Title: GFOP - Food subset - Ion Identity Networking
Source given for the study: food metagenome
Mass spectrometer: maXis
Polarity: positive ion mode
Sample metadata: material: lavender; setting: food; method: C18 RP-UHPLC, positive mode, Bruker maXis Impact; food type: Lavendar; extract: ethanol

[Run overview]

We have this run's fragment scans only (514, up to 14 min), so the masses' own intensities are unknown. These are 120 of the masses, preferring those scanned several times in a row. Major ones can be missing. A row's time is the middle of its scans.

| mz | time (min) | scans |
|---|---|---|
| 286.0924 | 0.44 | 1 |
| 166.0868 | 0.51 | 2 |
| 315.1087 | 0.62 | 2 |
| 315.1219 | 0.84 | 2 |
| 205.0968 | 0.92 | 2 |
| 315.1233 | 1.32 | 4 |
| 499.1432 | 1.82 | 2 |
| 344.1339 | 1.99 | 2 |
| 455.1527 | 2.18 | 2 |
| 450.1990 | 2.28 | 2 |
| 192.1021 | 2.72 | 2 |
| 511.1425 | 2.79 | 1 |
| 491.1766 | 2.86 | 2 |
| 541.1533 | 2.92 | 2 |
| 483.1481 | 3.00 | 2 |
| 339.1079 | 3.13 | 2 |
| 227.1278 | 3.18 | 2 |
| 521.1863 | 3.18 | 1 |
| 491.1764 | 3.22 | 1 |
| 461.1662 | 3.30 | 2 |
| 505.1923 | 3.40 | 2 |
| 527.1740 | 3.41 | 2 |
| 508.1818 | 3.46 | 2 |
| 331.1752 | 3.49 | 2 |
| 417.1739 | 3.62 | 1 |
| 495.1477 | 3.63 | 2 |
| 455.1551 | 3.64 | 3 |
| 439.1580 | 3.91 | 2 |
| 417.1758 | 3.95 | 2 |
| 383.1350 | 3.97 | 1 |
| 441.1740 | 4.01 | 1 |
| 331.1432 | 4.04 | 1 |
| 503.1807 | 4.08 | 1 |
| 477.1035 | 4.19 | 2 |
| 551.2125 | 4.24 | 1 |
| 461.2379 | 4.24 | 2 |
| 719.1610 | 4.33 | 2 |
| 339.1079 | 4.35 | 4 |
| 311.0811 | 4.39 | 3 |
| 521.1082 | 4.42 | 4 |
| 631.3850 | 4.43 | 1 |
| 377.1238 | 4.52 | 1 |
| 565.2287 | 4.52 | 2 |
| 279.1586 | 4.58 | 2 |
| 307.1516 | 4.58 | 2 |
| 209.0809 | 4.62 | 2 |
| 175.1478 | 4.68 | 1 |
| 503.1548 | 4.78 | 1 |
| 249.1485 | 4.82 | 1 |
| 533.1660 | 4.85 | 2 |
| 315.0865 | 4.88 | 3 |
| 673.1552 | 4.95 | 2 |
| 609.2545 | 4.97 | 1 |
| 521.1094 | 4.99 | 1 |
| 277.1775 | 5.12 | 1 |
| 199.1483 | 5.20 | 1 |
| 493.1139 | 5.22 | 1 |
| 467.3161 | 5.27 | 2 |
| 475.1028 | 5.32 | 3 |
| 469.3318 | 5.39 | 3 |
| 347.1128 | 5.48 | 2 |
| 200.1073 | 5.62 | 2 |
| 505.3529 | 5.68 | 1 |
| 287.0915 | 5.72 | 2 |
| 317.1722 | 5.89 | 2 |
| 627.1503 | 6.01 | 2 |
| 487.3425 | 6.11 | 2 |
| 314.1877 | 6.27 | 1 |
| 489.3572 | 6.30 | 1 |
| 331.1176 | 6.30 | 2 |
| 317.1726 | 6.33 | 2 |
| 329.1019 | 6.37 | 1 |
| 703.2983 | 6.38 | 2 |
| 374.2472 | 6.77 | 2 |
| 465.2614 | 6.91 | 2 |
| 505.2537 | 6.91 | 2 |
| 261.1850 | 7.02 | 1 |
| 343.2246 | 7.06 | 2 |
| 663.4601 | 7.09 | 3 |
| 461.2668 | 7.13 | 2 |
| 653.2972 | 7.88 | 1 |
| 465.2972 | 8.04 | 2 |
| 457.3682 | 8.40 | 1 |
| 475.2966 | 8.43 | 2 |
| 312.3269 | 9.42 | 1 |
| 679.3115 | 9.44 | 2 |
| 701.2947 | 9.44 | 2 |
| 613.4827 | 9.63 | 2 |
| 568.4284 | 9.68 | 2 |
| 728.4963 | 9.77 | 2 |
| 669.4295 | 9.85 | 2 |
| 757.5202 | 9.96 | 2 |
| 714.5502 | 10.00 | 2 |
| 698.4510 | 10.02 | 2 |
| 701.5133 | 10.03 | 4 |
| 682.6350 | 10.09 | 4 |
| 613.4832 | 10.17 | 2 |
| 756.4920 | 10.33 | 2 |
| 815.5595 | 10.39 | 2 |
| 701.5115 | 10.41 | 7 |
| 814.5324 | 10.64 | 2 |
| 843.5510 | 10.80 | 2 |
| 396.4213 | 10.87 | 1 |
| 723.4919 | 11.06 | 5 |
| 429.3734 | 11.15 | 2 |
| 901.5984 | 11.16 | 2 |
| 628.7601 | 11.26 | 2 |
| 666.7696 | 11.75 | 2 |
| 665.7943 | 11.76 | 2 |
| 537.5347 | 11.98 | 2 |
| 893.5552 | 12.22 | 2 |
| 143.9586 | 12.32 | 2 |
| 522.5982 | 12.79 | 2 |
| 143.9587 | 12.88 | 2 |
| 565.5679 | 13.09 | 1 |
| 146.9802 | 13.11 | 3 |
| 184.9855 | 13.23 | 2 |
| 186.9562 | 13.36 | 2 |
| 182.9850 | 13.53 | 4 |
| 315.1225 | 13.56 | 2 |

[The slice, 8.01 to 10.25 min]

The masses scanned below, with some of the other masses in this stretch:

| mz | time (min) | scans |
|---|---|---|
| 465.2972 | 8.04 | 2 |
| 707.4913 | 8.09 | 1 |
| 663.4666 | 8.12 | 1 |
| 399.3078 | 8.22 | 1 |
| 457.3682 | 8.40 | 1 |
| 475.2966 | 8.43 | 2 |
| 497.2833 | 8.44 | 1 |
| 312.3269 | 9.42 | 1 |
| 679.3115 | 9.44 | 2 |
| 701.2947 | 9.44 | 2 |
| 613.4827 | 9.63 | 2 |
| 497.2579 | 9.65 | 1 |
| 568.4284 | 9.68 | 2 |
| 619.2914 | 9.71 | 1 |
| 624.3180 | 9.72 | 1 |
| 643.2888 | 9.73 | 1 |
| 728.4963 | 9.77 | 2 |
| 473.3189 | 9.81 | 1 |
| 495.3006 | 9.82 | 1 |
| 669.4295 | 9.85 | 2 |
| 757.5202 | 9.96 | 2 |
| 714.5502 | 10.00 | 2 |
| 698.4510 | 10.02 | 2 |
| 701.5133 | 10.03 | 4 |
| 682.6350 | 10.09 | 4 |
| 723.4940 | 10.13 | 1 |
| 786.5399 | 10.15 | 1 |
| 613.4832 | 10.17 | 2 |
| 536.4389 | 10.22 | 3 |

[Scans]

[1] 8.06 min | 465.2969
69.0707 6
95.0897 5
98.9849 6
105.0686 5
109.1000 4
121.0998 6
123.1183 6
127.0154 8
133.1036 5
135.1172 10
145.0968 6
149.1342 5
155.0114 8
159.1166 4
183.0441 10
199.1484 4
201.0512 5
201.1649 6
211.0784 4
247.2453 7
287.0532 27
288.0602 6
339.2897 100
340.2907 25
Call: Tentatively CCCCCCCCC=CCCCCCCCC(=O)OCC(O)COP(=O)(O)OCC or a related isomer (C23H45O7P, [M+H]+). Confidence 0.50. Class: Glycerophospholipids. Another ion of the same compound would help confirm this.
Peak assignments:
- m/z 69.0707 C5H9+
- m/z 98.9849 H4O4P+
- m/z 127.0154 C2H8O4P+
- m/z 135.1172 C10H15+
- m/z 155.0114 C3H8O5P+
- m/z 159.1166 C12H15+
- m/z 339.2897 C21H39O3+

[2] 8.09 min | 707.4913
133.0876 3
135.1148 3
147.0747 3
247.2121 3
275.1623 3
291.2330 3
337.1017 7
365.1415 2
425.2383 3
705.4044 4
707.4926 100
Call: Ion formula probably C35H72NaO12+. Another ion of the same compound would help confirm this.

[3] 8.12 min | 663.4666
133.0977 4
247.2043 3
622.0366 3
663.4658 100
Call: Ion formula probably C33H68NaO11+. Another ion of the same compound would help confirm this.

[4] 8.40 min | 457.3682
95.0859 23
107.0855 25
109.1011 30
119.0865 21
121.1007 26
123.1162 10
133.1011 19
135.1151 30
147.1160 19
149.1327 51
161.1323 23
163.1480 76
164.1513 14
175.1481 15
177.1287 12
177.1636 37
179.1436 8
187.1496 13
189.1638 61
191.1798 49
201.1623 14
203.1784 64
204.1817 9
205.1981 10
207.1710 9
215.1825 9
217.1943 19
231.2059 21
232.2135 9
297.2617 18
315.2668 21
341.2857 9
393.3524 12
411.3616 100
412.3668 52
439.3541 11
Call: Ion C30H49O3+, likely [M+H]+ of C30H48O3; structure open. Confidence 0.95. Class: Prenol lipids.
Peak assignments:
- m/z 95.0859 C7H11+
- m/z 107.0855 C8H11+
- m/z 109.1011 C8H13+
- m/z 119.0865 C9H11+
- m/z 121.1007 C9H13+
- m/z 123.1162 C9H15+
- m/z 133.1011 C10H13+
- m/z 147.1160 C11H15+
- m/z 149.1327 C11H17+
- m/z 161.1323 C12H17+
- m/z 163.1480 C12H19+
- m/z 175.1481 C13H19+
- m/z 177.1636 C13H21+
- m/z 179.1436 C12H19O+
- m/z 189.1638 C14H21+
- m/z 191.1798 C14H23+
- m/z 217.1943 C16H25+
- m/z 393.3524 C29H45+ (loss of CH2O2 + H2O)
- m/z 411.3616 C29H47O+ (loss of CH2O2)

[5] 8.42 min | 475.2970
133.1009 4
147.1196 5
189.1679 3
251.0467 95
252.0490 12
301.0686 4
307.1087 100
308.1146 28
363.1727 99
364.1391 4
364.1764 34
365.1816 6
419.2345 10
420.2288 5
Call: Ion C28H44O4P+, likely [M+H]+ of C28H43O4P; structure open. Confidence 0.90. Class: Organic phosphoric acids and derivatives.
Peak assignments:
- m/z 133.1009 C10H13+
- m/z 251.0467 C12H12O4P+
- m/z 307.1087 C16H20O4P+
- m/z 363.1727 C20H28O4P+
- m/z 419.2345 C24H36O4P+ (loss of C4H8)

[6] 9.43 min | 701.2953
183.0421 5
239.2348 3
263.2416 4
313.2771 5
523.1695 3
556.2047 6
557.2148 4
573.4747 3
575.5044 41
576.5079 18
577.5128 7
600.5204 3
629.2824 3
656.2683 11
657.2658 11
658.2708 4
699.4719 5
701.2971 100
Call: Ion formula probably C39H42N4NaO7+. Another ion of the same compound would help confirm this.

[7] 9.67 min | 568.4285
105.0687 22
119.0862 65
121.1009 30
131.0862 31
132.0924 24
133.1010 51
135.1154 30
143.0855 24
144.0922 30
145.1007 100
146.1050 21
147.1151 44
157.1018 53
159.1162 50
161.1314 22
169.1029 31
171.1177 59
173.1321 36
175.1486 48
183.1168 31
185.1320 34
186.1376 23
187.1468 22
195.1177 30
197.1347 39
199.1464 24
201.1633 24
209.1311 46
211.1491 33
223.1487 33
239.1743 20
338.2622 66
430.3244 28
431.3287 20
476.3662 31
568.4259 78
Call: By mass alone: 173.1321 C13H17+, 143.0855 C11H11+, 133.1010 C10H13+, 121.1009 C9H13+.

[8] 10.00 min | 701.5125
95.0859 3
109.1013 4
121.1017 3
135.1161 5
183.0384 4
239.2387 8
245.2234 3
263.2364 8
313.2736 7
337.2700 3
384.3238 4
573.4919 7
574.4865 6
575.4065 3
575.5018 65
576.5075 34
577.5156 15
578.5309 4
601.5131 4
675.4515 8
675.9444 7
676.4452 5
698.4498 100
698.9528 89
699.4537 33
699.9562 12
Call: Ion formula C39H74O8P+; adduct and structure open. This scan alone may not settle the call. Much of the strong signal is not assigned to this ion.

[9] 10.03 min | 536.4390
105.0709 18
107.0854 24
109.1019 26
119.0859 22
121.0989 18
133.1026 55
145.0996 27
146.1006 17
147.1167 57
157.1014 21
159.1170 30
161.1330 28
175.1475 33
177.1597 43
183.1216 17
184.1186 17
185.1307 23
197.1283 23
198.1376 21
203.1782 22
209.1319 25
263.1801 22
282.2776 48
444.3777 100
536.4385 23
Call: By mass alone: 159.1170 C12H15+, 157.1014 C12H13+, 147.1167 C11H15+, 119.0859 C9H11+, 107.0854 C8H11+.

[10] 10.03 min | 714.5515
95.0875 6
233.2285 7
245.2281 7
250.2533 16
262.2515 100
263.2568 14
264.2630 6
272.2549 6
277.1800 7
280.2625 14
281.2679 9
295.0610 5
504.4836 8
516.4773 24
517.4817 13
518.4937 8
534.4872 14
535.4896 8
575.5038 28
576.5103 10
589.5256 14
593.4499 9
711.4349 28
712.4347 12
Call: Ion formula C40H76NO9+; adduct and structure open.

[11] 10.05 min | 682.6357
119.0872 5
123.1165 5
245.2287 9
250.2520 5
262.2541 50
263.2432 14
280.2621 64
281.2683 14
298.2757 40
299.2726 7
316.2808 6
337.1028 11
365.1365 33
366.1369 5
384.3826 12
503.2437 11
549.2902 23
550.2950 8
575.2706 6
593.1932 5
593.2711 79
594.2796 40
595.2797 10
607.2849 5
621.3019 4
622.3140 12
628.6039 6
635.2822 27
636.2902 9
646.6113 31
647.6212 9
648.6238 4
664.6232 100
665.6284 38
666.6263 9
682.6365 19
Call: Ion C42H84NO5+, likely [M+H]+ of C42H83NO5; structure open.

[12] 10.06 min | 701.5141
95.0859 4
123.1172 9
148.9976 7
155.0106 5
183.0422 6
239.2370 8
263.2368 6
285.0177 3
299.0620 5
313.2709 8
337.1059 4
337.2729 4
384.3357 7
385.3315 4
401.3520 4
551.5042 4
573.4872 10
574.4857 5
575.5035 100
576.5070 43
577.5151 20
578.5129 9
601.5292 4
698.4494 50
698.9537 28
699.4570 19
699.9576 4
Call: Ion C39H74O8P+, likely [M+H]+ of C39H73O8P; structure open.

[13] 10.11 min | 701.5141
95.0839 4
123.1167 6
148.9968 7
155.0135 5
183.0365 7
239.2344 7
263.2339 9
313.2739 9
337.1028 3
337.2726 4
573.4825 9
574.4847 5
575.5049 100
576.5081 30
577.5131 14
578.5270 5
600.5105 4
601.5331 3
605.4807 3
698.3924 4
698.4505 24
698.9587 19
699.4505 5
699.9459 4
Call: Ion C39H74O8P+, likely [M+H]+ of C39H73O8P; structure open. Confidence 0.89. Class: Glycerophospholipids.
Peak assignments:
- m/z 123.1167 C9H15+
- m/z 313.2739 C19H37O3+
- m/z 575.5049 C37H67O4+

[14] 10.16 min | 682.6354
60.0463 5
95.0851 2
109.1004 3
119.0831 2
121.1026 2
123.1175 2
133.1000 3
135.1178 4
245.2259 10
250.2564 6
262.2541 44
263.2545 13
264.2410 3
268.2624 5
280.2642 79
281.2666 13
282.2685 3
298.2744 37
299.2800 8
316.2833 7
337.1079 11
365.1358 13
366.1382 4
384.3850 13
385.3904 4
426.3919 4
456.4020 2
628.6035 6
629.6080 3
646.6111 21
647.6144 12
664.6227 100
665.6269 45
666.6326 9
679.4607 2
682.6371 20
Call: Ion C42H84NO5+, likely [M+H]+ of C42H83NO5; structure open. Confidence 0.98. Class: Sphingolipids.
Peak assignments:
- m/z 245.2259 C18H29+
- m/z 280.2642 C18H34NO+
- m/z 298.2744 C18H36NO2+
- m/z 628.6035 C42H78NO2+ (loss of 3 H2O)
- m/z 664.6227 C42H82NO4+ (loss of H2O)
- m/z 682.6371 C42H84NO5+ (precursor)

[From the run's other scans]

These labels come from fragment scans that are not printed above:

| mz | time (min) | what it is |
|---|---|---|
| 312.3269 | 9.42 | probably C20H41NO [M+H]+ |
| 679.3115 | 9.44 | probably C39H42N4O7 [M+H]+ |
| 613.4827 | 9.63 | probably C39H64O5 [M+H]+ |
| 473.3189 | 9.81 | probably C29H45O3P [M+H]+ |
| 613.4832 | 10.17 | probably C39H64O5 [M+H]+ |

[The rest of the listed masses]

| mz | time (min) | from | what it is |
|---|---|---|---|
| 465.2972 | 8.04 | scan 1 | tentatively CCCCCCCCC=CCCCCCCCC(=O)OCC(O)COP(=O)(O)OCC or an isomer, C23H45O7P [M+H]+ |
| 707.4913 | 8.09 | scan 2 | tentatively C35H72NaO12+ |
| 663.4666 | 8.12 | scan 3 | tentatively C33H68NaO11+ |
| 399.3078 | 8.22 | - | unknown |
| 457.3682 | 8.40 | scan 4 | probably C30H48O3 [M+H]+ |
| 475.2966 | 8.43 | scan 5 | probably C28H43O4P [M+H]+ |
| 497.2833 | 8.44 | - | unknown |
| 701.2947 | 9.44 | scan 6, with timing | probably [M+Na]+ of the molecule that gives 679.3115 (C39H42N4O7) |
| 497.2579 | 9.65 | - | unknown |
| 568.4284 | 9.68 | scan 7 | unknown |
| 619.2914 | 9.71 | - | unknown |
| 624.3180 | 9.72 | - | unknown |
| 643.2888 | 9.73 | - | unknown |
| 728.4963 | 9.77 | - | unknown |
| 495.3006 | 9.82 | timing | probably [M+Na]+ of the molecule that gives 473.3189 (C29H45O3P) |
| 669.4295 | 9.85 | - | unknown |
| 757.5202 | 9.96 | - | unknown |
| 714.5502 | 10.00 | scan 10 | probably C40H76NO9+ |
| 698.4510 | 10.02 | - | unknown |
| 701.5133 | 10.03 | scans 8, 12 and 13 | probably C39H73O8P [M+H]+ |
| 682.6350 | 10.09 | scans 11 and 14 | probably C42H83NO5 [M+H]+ |
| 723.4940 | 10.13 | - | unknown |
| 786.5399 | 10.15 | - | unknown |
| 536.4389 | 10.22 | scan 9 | unknown |

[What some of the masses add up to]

- At 9.44 min, 2 masses probably come from one molecule, C39H42N4O7: 679.3115 [M+H]+ and 701.2947 [M+Na]+.
- At 9.81 min, 2 masses probably come from one molecule, C29H45O3P: 473.3189 [M+H]+ and 495.3006 [M+Na]+.